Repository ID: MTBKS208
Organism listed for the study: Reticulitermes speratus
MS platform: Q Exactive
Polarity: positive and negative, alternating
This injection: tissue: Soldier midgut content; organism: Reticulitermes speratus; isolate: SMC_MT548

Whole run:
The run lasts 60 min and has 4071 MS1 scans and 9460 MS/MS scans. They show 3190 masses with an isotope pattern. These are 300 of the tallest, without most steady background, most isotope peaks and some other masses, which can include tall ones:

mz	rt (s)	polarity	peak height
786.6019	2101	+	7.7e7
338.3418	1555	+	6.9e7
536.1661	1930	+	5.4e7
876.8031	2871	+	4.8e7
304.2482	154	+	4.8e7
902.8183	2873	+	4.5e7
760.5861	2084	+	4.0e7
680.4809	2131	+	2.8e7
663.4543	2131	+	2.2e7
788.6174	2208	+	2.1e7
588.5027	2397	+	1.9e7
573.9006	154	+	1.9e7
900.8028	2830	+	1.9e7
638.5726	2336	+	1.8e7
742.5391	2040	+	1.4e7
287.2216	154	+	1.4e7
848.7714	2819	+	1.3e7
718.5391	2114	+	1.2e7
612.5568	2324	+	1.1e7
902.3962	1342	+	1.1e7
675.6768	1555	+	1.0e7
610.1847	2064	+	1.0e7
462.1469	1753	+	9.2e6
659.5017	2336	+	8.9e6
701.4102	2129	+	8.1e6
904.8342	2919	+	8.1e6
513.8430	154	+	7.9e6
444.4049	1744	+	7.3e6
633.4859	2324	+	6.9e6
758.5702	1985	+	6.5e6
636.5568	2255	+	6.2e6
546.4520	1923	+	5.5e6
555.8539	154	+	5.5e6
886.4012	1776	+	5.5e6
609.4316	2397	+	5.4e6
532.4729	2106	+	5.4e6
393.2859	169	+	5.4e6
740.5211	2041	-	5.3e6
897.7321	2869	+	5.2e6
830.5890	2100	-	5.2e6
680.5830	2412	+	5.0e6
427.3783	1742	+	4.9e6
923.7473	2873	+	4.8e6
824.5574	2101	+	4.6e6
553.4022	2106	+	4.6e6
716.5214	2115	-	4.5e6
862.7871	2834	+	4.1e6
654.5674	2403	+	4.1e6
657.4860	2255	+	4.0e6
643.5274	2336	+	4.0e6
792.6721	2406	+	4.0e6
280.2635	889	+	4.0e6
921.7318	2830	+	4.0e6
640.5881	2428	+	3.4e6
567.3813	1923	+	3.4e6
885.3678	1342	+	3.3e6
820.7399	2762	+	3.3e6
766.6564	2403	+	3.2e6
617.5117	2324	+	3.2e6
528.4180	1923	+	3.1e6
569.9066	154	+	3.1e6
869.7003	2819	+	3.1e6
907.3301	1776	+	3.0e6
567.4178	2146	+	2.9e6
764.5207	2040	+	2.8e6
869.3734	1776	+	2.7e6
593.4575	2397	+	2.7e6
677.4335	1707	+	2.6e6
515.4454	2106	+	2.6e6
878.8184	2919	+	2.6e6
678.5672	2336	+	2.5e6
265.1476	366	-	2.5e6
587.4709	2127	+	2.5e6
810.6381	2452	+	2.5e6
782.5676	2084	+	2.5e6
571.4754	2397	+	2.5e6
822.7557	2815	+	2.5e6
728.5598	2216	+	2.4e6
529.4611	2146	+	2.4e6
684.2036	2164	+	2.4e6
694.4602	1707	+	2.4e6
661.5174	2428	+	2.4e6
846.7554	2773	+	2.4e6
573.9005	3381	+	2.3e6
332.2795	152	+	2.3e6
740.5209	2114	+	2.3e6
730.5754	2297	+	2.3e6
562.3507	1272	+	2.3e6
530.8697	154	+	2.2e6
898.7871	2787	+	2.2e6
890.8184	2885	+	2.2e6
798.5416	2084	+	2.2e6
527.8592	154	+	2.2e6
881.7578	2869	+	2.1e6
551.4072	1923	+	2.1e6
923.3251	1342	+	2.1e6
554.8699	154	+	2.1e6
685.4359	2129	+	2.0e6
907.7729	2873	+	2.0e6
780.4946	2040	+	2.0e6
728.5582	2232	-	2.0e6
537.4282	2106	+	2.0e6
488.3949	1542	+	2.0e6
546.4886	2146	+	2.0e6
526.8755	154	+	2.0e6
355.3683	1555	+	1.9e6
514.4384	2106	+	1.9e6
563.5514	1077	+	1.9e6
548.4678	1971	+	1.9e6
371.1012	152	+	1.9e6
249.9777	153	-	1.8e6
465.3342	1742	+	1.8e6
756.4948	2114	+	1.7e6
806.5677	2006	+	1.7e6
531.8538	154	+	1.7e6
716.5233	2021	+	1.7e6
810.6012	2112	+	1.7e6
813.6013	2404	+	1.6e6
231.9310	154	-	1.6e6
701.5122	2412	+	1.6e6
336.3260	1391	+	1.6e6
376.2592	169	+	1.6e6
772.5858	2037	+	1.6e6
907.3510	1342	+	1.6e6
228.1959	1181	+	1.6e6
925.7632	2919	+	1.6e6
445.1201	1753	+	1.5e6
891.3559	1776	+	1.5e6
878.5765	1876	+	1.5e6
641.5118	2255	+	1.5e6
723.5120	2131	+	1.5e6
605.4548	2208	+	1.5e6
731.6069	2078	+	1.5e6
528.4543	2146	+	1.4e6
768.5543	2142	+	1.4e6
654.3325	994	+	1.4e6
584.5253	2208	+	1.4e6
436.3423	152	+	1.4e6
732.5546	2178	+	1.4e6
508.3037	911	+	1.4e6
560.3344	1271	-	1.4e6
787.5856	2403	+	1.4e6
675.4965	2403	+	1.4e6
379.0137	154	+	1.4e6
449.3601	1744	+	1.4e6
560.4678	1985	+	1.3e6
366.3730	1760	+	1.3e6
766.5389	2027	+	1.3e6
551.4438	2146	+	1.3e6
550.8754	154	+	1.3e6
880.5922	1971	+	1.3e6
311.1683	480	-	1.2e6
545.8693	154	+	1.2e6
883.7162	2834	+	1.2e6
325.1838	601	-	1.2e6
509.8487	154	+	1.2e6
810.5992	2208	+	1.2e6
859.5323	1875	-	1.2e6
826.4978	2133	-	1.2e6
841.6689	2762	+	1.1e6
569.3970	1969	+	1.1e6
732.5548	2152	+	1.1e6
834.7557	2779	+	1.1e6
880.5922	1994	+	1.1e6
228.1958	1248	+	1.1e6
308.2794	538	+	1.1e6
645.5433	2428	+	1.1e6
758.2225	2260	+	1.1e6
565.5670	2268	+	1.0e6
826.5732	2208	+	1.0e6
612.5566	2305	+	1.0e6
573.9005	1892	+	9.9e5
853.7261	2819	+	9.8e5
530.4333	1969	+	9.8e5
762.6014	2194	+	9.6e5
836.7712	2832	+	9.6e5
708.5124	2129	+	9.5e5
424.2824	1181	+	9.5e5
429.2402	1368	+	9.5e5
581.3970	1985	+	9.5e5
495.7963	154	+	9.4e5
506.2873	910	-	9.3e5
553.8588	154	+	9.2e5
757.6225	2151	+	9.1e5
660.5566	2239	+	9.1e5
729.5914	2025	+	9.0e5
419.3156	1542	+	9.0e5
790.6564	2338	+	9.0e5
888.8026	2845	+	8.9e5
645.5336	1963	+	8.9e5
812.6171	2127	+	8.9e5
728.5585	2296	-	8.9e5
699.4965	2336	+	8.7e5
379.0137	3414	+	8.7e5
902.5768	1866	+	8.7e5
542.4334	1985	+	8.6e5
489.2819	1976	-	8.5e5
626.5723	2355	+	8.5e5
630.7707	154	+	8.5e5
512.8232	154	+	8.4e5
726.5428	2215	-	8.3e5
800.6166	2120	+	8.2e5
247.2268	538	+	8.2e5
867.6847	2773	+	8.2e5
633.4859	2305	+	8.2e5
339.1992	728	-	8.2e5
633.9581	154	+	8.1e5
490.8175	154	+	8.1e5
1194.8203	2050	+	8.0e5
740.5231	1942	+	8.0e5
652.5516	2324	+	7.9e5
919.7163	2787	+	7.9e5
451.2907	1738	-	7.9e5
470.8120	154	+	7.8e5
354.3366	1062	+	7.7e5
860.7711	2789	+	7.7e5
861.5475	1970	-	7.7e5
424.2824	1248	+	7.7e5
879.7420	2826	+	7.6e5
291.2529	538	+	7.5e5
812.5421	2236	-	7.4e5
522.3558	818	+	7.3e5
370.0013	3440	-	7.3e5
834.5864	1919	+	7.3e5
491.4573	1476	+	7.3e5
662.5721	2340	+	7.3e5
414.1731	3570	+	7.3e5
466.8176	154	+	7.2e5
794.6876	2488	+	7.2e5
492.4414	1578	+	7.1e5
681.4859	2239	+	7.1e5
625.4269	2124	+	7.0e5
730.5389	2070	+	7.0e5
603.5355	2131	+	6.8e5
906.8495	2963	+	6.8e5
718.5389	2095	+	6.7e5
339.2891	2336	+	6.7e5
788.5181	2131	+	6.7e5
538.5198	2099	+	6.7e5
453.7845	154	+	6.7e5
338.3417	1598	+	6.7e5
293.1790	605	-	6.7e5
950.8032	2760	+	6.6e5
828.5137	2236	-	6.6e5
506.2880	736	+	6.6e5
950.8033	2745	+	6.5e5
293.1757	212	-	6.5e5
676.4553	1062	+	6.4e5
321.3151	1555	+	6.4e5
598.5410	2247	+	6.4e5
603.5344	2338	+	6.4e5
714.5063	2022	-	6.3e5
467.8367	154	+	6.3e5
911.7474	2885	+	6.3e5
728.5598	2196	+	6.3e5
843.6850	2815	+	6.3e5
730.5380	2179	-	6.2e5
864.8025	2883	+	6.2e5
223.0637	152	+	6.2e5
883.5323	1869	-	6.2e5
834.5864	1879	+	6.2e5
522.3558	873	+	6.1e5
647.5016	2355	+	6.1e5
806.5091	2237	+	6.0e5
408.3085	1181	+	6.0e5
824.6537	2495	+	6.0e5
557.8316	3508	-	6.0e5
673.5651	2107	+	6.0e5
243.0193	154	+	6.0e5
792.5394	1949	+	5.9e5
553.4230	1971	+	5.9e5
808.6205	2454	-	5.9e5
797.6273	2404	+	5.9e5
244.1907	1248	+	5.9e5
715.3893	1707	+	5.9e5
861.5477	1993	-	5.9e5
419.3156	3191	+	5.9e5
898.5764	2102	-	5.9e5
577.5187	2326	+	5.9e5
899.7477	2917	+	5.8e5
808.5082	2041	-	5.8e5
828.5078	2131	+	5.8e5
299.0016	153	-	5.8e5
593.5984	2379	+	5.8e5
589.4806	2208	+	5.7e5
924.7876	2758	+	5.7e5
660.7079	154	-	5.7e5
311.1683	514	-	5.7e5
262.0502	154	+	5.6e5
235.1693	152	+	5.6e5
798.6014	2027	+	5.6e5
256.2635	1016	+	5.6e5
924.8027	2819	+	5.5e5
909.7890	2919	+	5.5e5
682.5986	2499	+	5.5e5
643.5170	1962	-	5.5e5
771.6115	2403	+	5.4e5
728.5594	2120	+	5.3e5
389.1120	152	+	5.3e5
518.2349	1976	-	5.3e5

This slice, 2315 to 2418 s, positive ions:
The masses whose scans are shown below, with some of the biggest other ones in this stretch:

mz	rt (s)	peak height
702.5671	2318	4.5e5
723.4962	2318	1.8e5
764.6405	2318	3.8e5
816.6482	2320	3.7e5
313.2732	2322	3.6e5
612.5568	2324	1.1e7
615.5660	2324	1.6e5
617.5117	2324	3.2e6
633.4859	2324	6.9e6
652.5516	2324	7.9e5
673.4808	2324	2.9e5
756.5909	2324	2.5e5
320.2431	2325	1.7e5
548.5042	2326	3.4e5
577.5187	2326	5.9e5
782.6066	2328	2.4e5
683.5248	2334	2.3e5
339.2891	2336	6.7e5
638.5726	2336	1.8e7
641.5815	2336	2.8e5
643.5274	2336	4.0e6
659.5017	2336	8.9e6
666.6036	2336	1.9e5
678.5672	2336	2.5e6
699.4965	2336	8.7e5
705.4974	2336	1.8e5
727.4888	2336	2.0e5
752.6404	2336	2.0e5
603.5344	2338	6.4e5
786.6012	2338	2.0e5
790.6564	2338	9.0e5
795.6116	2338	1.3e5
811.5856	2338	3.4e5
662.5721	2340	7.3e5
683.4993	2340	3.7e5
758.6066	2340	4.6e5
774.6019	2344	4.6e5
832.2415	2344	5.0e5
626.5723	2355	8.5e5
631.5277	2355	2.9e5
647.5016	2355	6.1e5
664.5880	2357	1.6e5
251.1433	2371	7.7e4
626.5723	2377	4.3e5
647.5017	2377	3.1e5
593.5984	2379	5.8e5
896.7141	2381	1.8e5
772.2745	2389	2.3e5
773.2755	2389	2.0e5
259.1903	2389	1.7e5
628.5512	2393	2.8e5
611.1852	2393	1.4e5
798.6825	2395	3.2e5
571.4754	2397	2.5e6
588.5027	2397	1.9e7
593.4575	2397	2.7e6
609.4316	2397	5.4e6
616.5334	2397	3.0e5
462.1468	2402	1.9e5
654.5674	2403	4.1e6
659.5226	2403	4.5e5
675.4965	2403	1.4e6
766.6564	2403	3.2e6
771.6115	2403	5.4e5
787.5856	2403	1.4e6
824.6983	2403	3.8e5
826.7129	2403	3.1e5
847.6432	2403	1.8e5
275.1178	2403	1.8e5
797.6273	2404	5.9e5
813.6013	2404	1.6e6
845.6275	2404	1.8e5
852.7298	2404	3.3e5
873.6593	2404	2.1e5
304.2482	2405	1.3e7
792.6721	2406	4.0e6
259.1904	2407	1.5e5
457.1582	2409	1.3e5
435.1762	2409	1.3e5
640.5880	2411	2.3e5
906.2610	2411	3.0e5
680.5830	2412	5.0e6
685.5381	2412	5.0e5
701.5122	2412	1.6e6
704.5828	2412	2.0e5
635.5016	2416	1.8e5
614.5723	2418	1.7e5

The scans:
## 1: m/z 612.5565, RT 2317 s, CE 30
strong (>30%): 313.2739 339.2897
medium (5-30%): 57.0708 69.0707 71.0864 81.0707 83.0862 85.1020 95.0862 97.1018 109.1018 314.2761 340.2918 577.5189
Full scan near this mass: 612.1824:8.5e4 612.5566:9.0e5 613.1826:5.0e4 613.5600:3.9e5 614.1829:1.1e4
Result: [M+NH4]+ of DG 16:0_18:1, C37H70O5 (rule-based lipid annotation).
Peaks: m/z 57.0708 C4H9+; m/z 69.0707 C5H9+; m/z 71.0864 C5H11+; m/z 81.0707 C6H9+; m/z 83.0862 C6H11+; m/z 85.1020 C6H13+; m/z 95.0862 C7H11+; m/z 97.1018 C7H13+; m/z 109.1018 C8H13+; m/z 313.2739 C19H37O3+; m/z 339.2897 C21H39O3+

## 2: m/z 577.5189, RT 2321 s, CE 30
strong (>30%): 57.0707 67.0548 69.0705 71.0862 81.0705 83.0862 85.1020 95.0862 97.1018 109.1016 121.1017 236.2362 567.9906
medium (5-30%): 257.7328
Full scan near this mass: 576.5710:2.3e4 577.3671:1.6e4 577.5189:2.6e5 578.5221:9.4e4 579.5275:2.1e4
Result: Appears at about the same time as scan 1, and together they fit one molecule, C37H70O5, as [M+NH4]+ there and [M+H-H2O]+ here. That would make the ion C37H69O4+.
Peaks: m/z 57.0707 C4H9+; m/z 67.0548 C5H7+; m/z 69.0705 C5H9+; m/z 71.0862 C5H11+; m/z 81.0705 C6H9+; m/z 83.0862 C6H11+; m/z 85.1020 C6H13+; m/z 95.0862 C7H11+; m/z 97.1018 C7H13+; m/z 109.1016 C8H13+; m/z 121.1017 C9H13+

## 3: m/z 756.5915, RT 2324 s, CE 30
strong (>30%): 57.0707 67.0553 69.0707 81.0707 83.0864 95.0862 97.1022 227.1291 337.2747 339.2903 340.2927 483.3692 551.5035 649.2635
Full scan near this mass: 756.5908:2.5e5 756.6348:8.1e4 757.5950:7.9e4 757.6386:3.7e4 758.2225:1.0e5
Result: Ion formula C43H83NO7P+; adduct and structure open. A better scan would help confirm this. (p = 0.96).
Peaks: m/z 57.0707 C4H9+; m/z 67.0553 C5H7+; m/z 69.0707 C5H9+; m/z 81.0707 C6H9+; m/z 83.0864 C6H11+; m/z 95.0862 C7H11+; m/z 97.1022 C7H13+; m/z 227.1291 C12H19O4+; m/z 337.2747 C21H37O3+; m/z 339.2903 C21H39O3+; m/z 551.5035 C35H67O4+

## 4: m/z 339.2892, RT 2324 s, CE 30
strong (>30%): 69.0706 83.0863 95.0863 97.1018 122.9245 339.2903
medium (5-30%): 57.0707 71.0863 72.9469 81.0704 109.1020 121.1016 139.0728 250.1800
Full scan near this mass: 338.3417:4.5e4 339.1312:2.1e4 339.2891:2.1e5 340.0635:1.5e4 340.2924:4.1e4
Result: Ion formula C21H39O3+; adduct and structure open. Possibly formed in the source. (p = 1.00).
Peaks: m/z 57.0707 C4H9+; m/z 69.0706 C5H9+; m/z 71.0863 C5H11+; m/z 81.0704 C6H9+; m/z 83.0863 C6H11+; m/z 95.0863 C7H11+; m/z 97.1018 C7H13+; m/z 109.1020 C8H13+; m/z 121.1016 C9H13+; m/z 339.2903 C21H39O3+ precursor

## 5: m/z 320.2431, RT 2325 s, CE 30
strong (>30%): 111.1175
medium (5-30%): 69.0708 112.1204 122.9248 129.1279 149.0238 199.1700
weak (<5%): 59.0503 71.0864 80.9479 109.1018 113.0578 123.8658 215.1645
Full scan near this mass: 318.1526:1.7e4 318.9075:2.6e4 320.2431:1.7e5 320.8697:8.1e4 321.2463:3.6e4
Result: Likely formula C16H30O5 ([M+NH4]+, ion C16H34NO5+). (p = 0.95).
Peaks: m/z 69.0708 C5H9+; m/z 109.1018 C8H13+; m/z 111.1175 C8H15+; m/z 129.1279 C8H17O+; m/z 199.1700 C12H23O2+

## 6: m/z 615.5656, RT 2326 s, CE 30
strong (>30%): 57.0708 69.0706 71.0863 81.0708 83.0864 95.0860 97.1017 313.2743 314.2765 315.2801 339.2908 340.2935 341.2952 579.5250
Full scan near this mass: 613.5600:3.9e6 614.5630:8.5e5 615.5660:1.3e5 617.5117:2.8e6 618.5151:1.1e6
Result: No confident match or formula.

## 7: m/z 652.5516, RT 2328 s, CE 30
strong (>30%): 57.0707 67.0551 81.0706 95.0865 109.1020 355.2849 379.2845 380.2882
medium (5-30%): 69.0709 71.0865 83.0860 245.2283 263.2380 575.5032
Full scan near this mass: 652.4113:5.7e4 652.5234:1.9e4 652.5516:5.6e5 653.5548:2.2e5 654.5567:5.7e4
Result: Best ion formula, uncertain: C39H74NO6+.
Peaks: m/z 57.0707 C4H9+; m/z 67.0551 C5H7+; m/z 69.0709 C5H9+; m/z 71.0865 C5H11+; m/z 81.0706 C6H9+; m/z 83.0860 C6H11+; m/z 95.0865 C7H11+; m/z 109.1020 C8H13+; m/z 263.2380 C18H31O+; m/z 355.2849 C21H39O4+; m/z 379.2845 C23H39O4+

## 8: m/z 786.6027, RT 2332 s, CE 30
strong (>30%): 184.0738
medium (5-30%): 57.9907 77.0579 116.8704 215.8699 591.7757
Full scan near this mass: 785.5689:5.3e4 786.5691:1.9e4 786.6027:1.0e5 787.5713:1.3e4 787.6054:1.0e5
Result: Level 3: PC 36:2 | C44H84NO8P | [M+H]+.
Peaks: m/z 184.0738 C5H15NO4P+

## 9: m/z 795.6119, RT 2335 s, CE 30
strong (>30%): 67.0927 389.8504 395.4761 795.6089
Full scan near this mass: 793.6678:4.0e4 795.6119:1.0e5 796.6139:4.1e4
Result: Ion formula C48H84NaO7+; adduct and structure open. This ion alone may not settle the call. Much of the strong signal is not assigned to this ion.

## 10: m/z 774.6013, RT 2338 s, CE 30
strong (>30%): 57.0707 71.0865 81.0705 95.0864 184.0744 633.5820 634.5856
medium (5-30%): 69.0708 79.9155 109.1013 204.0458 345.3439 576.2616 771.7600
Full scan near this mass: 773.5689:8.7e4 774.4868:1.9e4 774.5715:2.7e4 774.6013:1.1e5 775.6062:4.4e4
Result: Ion formula C43H85NO8P+; adduct and structure open. (p = 1.00).
Peaks: m/z 57.0707 C4H9+; m/z 69.0708 C5H9+; m/z 71.0865 C5H11+; m/z 81.0705 C6H9+; m/z 95.0864 C7H11+; m/z 109.1013 C8H13+; m/z 184.0744 C5H15NO4P+; m/z 633.5820 C41H77O4+

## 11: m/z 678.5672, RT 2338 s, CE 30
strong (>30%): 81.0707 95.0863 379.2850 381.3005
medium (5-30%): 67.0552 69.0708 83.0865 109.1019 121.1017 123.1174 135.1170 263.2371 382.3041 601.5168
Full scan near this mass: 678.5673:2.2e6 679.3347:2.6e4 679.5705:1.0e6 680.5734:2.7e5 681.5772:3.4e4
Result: Best ion formula, uncertain: C41H76NO6+.
Peaks: m/z 67.0552 C5H7+; m/z 69.0708 C5H9+; m/z 81.0707 C6H9+; m/z 83.0865 C6H11+; m/z 95.0863 C7H11+; m/z 109.1019 C8H13+; m/z 121.1017 C9H13+; m/z 123.1174 C9H15+; m/z 135.1170 C10H15+; m/z 263.2371 C18H31O+; m/z 379.2850 C23H39O4+; m/z 381.3005 C23H41O4+

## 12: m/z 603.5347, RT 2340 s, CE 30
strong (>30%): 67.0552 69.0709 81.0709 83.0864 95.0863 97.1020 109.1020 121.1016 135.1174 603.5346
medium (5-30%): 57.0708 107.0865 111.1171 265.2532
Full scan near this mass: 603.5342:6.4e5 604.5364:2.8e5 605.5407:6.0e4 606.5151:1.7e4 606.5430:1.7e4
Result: Likely formula C39H72O5 ([M+H-H2O]+, ion C39H71O4+). (p = 0.94).
Peaks: m/z 57.0708 C4H9+; m/z 67.0552 C5H7+; m/z 69.0709 C5H9+; m/z 81.0709 C6H9+; m/z 83.0864 C6H11+; m/z 95.0863 C7H11+; m/z 97.1020 C7H13+; m/z 107.0865 C8H11+; m/z 109.1020 C8H13+; m/z 111.1171 C8H15+; m/z 121.1016 C9H13+; m/z 135.1174 C10H15+; m/z 265.2532 C18H33O+; m/z 603.5346 C39H71O4+ precursor

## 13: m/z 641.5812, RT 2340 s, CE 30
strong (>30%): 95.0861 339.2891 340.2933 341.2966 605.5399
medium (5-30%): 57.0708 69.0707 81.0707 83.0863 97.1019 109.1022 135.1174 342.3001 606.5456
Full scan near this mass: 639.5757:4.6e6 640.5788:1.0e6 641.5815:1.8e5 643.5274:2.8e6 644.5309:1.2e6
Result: Unknown.

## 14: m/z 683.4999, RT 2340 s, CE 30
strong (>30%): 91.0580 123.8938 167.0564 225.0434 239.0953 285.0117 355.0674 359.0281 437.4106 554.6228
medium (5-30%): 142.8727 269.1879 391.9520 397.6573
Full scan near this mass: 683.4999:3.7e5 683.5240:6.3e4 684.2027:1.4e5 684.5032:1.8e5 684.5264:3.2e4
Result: Best ion formula, uncertain: C41H72KO5+. This ion alone may not settle the call. Much of the strong signal is not assigned to this ion.

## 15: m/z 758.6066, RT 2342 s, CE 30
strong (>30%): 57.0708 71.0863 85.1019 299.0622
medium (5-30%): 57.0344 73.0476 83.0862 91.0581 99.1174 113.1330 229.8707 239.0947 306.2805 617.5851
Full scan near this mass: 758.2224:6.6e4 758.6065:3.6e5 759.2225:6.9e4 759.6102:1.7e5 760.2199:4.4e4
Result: No annotation.

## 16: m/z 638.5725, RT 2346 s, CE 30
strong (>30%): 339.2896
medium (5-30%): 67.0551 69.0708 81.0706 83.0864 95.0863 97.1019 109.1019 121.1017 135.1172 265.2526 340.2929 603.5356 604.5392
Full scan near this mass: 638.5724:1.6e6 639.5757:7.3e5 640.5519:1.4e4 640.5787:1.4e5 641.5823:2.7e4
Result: Appears at about the same time as scan 12, and the two masses fit one molecule, C39H72O5, as [M+H-H2O]+ there and [M+NH4]+ here. [M+NH4]+ of DG 18:1_18:1, C39H72O5 (rule-based lipid annotation).
Peaks: m/z 67.0551 C5H7+; m/z 69.0708 C5H9+; m/z 81.0706 C6H9+; m/z 83.0864 C6H11+; m/z 95.0863 C7H11+; m/z 97.1019 C7H13+; m/z 109.1019 C8H13+; m/z 121.1017 C9H13+; m/z 135.1172 C10H15+; m/z 265.2526 C18H33O+; m/z 339.2896 C21H39O3+; m/z 603.5356 C39H71O4+ (loss of H2O + NH3)

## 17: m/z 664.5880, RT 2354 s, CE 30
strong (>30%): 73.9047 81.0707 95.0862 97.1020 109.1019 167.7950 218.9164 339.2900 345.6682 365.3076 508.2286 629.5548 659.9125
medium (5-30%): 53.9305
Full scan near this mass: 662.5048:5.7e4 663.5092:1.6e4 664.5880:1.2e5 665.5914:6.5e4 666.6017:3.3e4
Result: diacylglycerol; DG 18:1_20:2; C41H74O5; [M+NH4]+.
Peaks: m/z 81.0707 C6H9+; m/z 95.0862 C7H11+; m/z 97.1020 C7H13+; m/z 109.1019 C8H13+; m/z 339.2900 C21H39O3+

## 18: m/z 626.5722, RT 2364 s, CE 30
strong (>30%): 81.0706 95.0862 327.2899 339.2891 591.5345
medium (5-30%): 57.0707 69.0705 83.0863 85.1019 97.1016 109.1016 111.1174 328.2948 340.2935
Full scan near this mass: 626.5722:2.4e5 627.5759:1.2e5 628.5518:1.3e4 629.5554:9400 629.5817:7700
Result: The fragments point to diacylglycerol: DG 17:0_18:1, C38H72O5, [M+NH4]+.
Peaks: m/z 57.0707 C4H9+; m/z 69.0705 C5H9+; m/z 81.0706 C6H9+; m/z 83.0863 C6H11+; m/z 85.1019 C6H13+; m/z 95.0862 C7H11+; m/z 97.1016 C7H13+; m/z 109.1016 C8H13+; m/z 111.1174 C8H15+; m/z 327.2899 C20H39O3+

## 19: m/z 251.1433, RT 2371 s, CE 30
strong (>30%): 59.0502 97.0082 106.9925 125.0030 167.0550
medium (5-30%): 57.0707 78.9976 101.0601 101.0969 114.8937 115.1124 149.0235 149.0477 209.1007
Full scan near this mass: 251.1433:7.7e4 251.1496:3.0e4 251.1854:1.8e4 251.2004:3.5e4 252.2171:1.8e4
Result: Unknown. The spectrum may be mixed.

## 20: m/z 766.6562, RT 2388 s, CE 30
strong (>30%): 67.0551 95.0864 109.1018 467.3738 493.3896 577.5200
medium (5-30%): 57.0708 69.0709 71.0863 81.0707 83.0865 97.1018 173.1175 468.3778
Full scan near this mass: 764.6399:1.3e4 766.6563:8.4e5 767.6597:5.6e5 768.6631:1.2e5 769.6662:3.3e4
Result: Best ion formula, uncertain: C46H88NO7+.
Peaks: m/z 57.0708 C4H9+; m/z 67.0551 C5H7+; m/z 69.0709 C5H9+; m/z 71.0863 C5H11+; m/z 81.0707 C6H9+; m/z 83.0865 C6H11+; m/z 95.0864 C7H11+; m/z 97.1018 C7H13+; m/z 109.1018 C8H13+; m/z 173.1175 C9H17O3+; m/z 467.3738 C28H51O5+; m/z 493.3896 C30H53O5+; m/z 577.5200 C37H69O4+

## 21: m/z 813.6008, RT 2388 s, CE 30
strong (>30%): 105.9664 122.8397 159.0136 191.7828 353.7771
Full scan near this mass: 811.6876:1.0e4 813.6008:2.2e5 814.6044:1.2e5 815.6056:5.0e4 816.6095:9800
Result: Ion formula C48H86KO7+; adduct and structure open. This ion alone may not settle the call. Much of the strong signal is not assigned to this ion.

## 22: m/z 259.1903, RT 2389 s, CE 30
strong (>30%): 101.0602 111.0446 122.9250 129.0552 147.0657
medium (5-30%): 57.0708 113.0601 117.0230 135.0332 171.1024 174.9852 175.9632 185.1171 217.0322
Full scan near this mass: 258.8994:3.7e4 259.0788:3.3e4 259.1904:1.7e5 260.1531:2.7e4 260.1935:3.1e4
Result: Likely formula C14H26O4 ([M+H]+, ion C14H27O4+). (p = 0.97).
Structure candidates for C14H26O4 [M+H]+, most likely first: Diisobutyl adipate, CC(C)COC(=O)CCCCC(=O)OCC(C)C, p=0.49; dibutyladipate, CCCCOC(=O)CCCCC(=O)OCCCC, p=0.13; not listed, p=0.38
Peaks: m/z 57.0708 C4H9+; m/z 101.0602 C5H9O2+; m/z 111.0446 C6H7O2+; m/z 113.0601 C6H9O2+; m/z 129.0552 C6H9O3+; m/z 147.0657 C6H11O4+; m/z 171.1024 C9H15O3+ (loss of C5H12O); m/z 185.1171 C10H17O3+ (loss of C4H10O)

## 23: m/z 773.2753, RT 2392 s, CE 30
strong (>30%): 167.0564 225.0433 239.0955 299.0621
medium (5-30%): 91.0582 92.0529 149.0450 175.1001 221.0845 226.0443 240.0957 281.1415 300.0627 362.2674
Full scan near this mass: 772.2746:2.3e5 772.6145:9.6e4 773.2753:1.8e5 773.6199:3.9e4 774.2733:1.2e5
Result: Likely siloxane background ion. (p = 0.95)

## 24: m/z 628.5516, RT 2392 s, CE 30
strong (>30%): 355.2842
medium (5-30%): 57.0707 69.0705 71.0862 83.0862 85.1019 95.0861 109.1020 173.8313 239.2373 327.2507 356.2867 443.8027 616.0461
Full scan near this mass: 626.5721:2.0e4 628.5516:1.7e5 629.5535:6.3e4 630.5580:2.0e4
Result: Ion formula C37H74NO6+; adduct and structure open.

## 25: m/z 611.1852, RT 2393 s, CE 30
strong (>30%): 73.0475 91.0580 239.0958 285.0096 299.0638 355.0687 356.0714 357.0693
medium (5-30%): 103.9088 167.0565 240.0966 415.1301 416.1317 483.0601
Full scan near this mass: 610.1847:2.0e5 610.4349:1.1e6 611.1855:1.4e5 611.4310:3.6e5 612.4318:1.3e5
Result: Likely siloxane background ion. (p = 0.95) The spectrum may be mixed.

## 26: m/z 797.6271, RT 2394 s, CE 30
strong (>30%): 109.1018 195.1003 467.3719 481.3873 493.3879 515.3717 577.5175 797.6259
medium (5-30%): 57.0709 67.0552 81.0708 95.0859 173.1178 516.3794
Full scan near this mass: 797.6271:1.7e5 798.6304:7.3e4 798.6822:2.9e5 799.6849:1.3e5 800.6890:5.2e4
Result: Elutes with scan 21, and together they fit one molecule, C48H86O7, as [M+K]+ there and [M+Na]+ here. So this ion is probably C48H86NaO7+.
Peaks: m/z 57.0709 C4H9+; m/z 67.0552 C5H7+; m/z 81.0708 C6H9+; m/z 95.0859 C7H11+; m/z 109.1018 C8H13+; m/z 173.1178 C9H17O3+; m/z 195.1003 C9H16NaO3+; m/z 467.3719 C26H52NaO5+; m/z 481.3873 C27H54NaO5+; m/z 493.3879 C28H54NaO5+; m/z 515.3717 C30H52NaO5+; m/z 516.3794 C30H53NaO5+•; m/z 577.5175 C35H70NaO4+; m/z 797.6259 C48H86NaO7+ precursor

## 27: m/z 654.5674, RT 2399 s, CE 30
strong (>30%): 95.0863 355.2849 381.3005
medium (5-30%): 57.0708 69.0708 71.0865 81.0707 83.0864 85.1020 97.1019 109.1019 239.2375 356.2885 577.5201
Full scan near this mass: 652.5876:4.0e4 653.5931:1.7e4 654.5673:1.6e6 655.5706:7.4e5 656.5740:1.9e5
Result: Likely formula C39H72O6 ([M+NH4]+, ion C39H76NO6+). (p = 0.99). Likely class: Glycerolipids.
Peaks: m/z 57.0708 C4H9+; m/z 69.0708 C5H9+; m/z 71.0865 C5H11+; m/z 81.0707 C6H9+; m/z 83.0864 C6H11+; m/z 85.1020 C6H13+; m/z 95.0863 C7H11+; m/z 97.1019 C7H13+; m/z 109.1019 C8H13+; m/z 239.2375 C16H31O+; m/z 355.2849 C21H39O4+; m/z 381.3005 C23H41O4+; m/z 577.5201 C37H69O4+ (loss of C2H7NO2)

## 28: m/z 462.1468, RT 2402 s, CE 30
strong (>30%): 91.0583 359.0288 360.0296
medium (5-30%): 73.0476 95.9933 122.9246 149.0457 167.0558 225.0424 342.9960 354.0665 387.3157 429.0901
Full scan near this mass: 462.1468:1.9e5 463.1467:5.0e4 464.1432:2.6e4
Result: Likely siloxane background ion. (p = 0.95)

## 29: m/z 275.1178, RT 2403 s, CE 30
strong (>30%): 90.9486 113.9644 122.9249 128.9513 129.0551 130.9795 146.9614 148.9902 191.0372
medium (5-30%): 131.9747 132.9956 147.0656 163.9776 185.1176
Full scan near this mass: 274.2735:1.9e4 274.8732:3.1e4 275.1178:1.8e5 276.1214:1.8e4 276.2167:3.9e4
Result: Probably not a sample metabolite as such: iron adduct ion, FeC11H25NO3+. (p = 0.91)

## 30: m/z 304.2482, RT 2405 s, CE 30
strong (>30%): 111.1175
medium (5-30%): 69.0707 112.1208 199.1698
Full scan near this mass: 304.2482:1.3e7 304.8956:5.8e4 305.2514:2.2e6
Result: [M+NH4]+ of C16H30O4, probably 2,2,4-Trimethyl-1,3-pentadienol diisobutyrate, CC(C)C(=O)OCC(C)(C)C(OC(=O)C(C)C)C(C)C. (p = 0.87).
Structure candidates for C16H30O4 [M+NH4]+, most likely first: 2,2,4-Trimethyl-1,3-pentadienol diisobutyrate, CC(C)C(=O)OCC(C)(C)C(OC(=O)C(C)C)C(C)C, p=0.87; (3-butanoyloxy-2,2,4-trimethylpentyl) butanoate, CCCC(=O)OCC(C)(C)C(OC(=O)CCC)C(C)C, p=0.04; not listed, p=0.09
Peaks: m/z 69.0707 C5H9+; m/z 111.1175 C8H15+; m/z 199.1698 C12H23O2+

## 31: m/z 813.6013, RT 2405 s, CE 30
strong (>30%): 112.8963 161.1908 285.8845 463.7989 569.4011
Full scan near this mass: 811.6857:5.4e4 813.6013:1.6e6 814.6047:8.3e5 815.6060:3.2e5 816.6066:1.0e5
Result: Ion formula C48H86KO7+; adduct and structure open. This ion alone may not settle the call. Much of the strong signal is not assigned to this ion.

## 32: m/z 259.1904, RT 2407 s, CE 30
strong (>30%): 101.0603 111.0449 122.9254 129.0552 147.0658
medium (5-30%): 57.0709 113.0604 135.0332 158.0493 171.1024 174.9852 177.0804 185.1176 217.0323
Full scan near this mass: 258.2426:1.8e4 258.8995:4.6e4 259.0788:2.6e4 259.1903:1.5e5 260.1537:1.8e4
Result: Tentatively dibutyladipate, CCCCOC(=O)CCCCC(=O)OCCCC (C14H26O4, [M+H]+). (p = 0.54).
Structure candidates for C14H26O4 [M+H]+, most likely first: dibutyladipate, CCCCOC(=O)CCCCC(=O)OCCCC, p=0.54; Diisobutyl adipate, CC(C)COC(=O)CCCCC(=O)OCC(C)C, p=0.19; not listed, p=0.27
Peaks: m/z 57.0709 C4H9+; m/z 101.0603 C5H9O2+; m/z 111.0449 C6H7O2+; m/z 113.0604 C6H9O2+; m/z 129.0552 C6H9O3+; m/z 147.0658 C6H11O4+; m/z 171.1024 C9H15O3+ (loss of C5H12O); m/z 185.1176 C10H17O3+ (loss of C4H10O)

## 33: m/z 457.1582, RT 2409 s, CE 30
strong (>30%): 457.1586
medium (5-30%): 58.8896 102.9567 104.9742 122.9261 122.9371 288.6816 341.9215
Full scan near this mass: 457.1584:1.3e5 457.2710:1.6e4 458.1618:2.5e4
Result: Best ion formula, uncertain: C21H26N2NaO8+. This ion alone may not settle the call.

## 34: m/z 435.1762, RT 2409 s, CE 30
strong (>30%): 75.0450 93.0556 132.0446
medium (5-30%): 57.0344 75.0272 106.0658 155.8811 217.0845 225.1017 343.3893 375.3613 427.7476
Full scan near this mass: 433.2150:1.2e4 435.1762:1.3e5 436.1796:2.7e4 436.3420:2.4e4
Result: Best ion formula, uncertain: C21H27N2O8+. (p = 0.63).
Structure candidates for C21H26N2O8 [M+H]+, most likely first: O=C(Nc1ccc(Cc2ccc(NC(=O)OCC(O)CO)cc2)cc1)OCC(O)CO (in silico), p=0.18; not listed, p=0.82
Peaks: m/z 57.0344 C3H5O+; m/z 75.0450 C3H7O2+; m/z 93.0556 C3H9O3+; m/z 106.0658 C7H8N+; m/z 132.0446 C8H6NO+

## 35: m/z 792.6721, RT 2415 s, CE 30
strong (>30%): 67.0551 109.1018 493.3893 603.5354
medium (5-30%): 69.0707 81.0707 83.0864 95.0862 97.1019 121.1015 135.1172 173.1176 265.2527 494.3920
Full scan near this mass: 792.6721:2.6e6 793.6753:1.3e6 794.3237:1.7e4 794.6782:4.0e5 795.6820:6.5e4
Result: This mass peaks at the same time as that of scan 21, and the two masses fit one molecule, C48H86O7, as [M+K]+ there and [M+NH4]+ here. The ion is then C48H90NO7+.
Peaks: m/z 67.0551 C5H7+; m/z 69.0707 C5H9+; m/z 81.0707 C6H9+; m/z 83.0864 C6H11+; m/z 95.0862 C7H11+; m/z 97.1019 C7H13+; m/z 109.1018 C8H13+; m/z 121.1015 C9H13+; m/z 135.1172 C10H15+; m/z 173.1176 C9H17O3+; m/z 265.2527 C18H33O+; m/z 493.3893 C30H53O5+; m/z 603.5354 C39H71O4+

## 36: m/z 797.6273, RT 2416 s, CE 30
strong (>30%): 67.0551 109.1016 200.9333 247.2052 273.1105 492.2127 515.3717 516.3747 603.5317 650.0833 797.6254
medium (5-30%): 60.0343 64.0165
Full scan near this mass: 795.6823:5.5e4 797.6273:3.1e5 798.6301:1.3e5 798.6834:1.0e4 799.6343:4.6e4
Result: This mass peaks at the same time as that of scan 21, and the two masses fit one molecule, C48H86O7, as [M+K]+ there and [M+Na]+ here. The ion is then C48H86NaO7+.

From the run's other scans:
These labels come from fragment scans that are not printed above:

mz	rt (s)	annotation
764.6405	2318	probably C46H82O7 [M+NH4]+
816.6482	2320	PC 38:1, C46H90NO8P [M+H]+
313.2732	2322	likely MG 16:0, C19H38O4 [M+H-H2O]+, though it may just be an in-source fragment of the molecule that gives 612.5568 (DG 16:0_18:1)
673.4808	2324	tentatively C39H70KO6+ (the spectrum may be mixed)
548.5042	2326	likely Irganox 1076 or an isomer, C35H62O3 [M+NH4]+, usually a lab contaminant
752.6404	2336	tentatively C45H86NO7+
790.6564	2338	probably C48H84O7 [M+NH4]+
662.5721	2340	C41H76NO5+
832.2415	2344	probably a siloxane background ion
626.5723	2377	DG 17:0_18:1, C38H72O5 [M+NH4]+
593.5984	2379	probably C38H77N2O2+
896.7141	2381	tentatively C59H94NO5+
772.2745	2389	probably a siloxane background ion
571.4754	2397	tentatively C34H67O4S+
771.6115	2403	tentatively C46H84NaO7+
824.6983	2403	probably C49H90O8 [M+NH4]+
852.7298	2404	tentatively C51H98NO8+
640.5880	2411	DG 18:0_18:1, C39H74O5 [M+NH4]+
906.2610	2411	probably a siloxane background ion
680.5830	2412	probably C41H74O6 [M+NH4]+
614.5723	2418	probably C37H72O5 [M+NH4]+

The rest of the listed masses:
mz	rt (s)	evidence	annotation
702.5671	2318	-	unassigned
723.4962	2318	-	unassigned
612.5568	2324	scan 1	DG 16:0_18:1, C37H70O5 [M+NH4]+
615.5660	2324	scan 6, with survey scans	probably an isotope peak of 612.5568
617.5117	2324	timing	probably [M+Na]+ of the molecule that gives 612.5568 (DG 16:0_18:1)
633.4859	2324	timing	probably [M+K]+ of the molecule that gives 612.5568 (DG 16:0_18:1)
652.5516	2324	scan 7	tentatively C39H74NO6+
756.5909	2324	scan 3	probably C43H83NO7P+
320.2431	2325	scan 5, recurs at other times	probably C16H30O5 [M+NH4]+ (perhaps background, or a peak's tail)
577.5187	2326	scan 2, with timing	probably [M+H-H2O]+ of the molecule that gives 612.5568 (DG 16:0_18:1)
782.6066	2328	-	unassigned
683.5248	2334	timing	probably [M+Na]+ of the molecule that gives 678.5672 (tentatively C41H72O6)
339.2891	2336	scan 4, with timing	C21H39O3+, probably an in-source fragment of the molecule that gives 638.5726 (DG 18:1_18:1)
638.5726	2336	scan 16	DG 18:1_18:1, C39H72O5 [M+NH4]+
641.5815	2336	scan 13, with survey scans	probably an isotope peak of 638.5726
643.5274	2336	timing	probably [M+Na]+ of the molecule that gives 638.5726 (DG 18:1_18:1)
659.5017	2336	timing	probably [M+K]+ of the molecule that gives 638.5726 (DG 18:1_18:1)
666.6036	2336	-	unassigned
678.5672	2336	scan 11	tentatively C41H76NO6+, which with 683.5248 and 699.4965 fits [M+NH4]+ of C41H72O6
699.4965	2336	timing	probably [M+K]+ of the molecule that gives 678.5672 (tentatively C41H72O6)
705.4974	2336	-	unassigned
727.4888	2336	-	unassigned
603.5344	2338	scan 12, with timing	probably [M+H-H2O]+ of the molecule that gives 638.5726 (DG 18:1_18:1)
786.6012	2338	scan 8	PC 36:2, C44H84NO8P [M+H]+
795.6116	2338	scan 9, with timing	probably [M+Na]+ of the molecule that gives 790.6564 (C48H84O7)
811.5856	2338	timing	probably [M+K]+ of the molecule that gives 790.6564 (C48H84O7)
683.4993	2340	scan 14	tentatively C41H72KO5+ (the spectrum may be mixed)
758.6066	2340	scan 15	unassigned
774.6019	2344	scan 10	C43H85NO8P+
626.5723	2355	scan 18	DG 17:0_18:1, C38H72O5 [M+NH4]+
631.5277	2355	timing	probably [M+Na]+ of the molecule that gives 626.5723 (DG 17:0_18:1)
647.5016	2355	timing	probably [M+K]+ of the molecule that gives 626.5723 (DG 17:0_18:1)
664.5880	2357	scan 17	DG 18:1_20:2, C41H74O5 [M+NH4]+
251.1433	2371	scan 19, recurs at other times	unassigned (perhaps background, or a peak's tail)
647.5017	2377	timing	probably [M+K]+ of the molecule that gives 626.5723 (DG 17:0_18:1)
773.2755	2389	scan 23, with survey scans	probably an isotope peak of 772.2745
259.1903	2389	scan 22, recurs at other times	probably C14H26O4 [M+H]+ (perhaps background, or a peak's tail)
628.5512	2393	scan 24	probably C37H74NO6+
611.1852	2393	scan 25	probably a siloxane background ion
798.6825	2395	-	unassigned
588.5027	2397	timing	probably [M+NH4]+ of the molecule that gives 571.4754 (tentatively C34H66O4S)
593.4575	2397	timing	probably [M+Na]+ of the molecule that gives 571.4754 (tentatively C34H66O4S)
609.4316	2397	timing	probably [M+K]+ of the molecule that gives 571.4754 (tentatively C34H66O4S)
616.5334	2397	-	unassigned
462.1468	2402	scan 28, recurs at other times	probably a siloxane background ion (perhaps background, or a peak's tail)
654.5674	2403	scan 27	probably C39H72O6 [M+NH4]+
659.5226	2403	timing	probably [M+Na]+ of the molecule that gives 654.5674 (C39H72O6)
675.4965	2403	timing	probably [M+K]+ of the molecule that gives 654.5674 (C39H72O6)
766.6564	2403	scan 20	tentatively C46H88NO7+
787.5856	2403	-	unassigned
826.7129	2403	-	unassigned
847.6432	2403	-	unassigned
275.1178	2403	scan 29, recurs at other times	probably an iron adduct ion (perhaps background, or a peak's tail)
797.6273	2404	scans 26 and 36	tentatively C48H86NaO7+, which with 792.6721 and 813.6013 fits [M+Na]+ of C48H86O7
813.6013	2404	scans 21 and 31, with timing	probably [M+K]+ of the molecule that gives 797.6273 (tentatively C48H86O7)
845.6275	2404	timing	probably [M+K]+ of the molecule that gives 824.6983 (C49H90O8)
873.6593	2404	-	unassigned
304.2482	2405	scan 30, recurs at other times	likely 2,2,4-Trimethyl-1,3-pentadienol diisobutyrate, C16H30O4 [M+NH4]+, usually a lab contaminant (perhaps background, or a peak's tail)
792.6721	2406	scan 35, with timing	probably [M+NH4]+ of the molecule that gives 797.6273 (tentatively C48H86O7)
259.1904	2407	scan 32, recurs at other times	tentatively dibutyladipate, C14H26O4 [M+H]+, usually a lab contaminant (perhaps background, or a peak's tail)
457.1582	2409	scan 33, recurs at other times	tentatively C21H26N2NaO8+ (perhaps background, or a peak's tail)
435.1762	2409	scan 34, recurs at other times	tentatively C21H27N2O8+ (perhaps background, or a peak's tail)
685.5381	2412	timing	probably [M+Na]+ of the molecule that gives 680.5830 (C41H74O6)
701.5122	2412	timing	probably [M+K]+ of the molecule that gives 680.5830 (C41H74O6)
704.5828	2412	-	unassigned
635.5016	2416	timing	probably [M+K]+ of the molecule that gives 614.5723 (C37H72O5)

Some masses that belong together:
- At 2324 s, 4 masses probably come from one molecule, DG 16:0_18:1 (C37H70O5): 612.5568 [M+NH4]+, 617.5117 [M+Na]+, 633.4859 [M+K]+ and 577.5187 [M+H-H2O]+.
- At 2336 s, 5 masses probably come from one molecule, DG 18:1_18:1 (C39H72O5): 638.5726 [M+NH4]+, 643.5274 [M+Na]+, 659.5017 [M+K]+, 603.5344 [M+H-H2O]+ and 339.2891 fragment.
- At 2336 s, 3 masses probably come from one molecule, C41H72O6: 678.5672 [M+NH4]+, 683.5248 [M+Na]+ and 699.4965 [M+K]+.
- At 2338 s, 3 masses probably come from one molecule, C48H84O7: 790.6564 [M+NH4]+, 795.6116 [M+Na]+ and 811.5856 [M+K]+.
- At 2355 s, 3 masses probably come from one molecule, DG 17:0_18:1 (C38H72O5): 626.5723 [M+NH4]+, 631.5277 [M+Na]+ and 647.5016 [M+K]+.
- At 2377 s, 2 masses probably come from one molecule, DG 17:0_18:1 (C38H72O5): 626.5723 [M+NH4]+ and 647.5017 [M+K]+.
- At 2397 s, 4 masses probably come from one molecule, C34H66O4S: 571.4754 [M+H]+, 593.4575 [M+Na]+, 588.5027 [M+NH4]+ and 609.4316 [M+K]+.
- At 2403 s, 3 masses probably come from one molecule, C39H72O6: 654.5674 [M+NH4]+, 659.5226 [M+Na]+ and 675.4965 [M+K]+.
- At 2403 s, 2 masses probably come from one molecule, C49H90O8: 824.6983 [M+NH4]+ and 845.6275 [M+K]+.
- At 2404 s, 3 masses probably come from one molecule, C48H86O7: 797.6273 [M+Na]+, 792.6721 [M+NH4]+ and 813.6013 [M+K]+.
- At 2412 s, 3 masses probably come from one molecule, C41H74O6: 680.5830 [M+NH4]+, 685.5381 [M+Na]+ and 701.5122 [M+K]+.
- At 2418 s, 2 masses probably come from one molecule, C37H72O5: 614.5723 [M+NH4]+ and 635.5016 [M+K]+.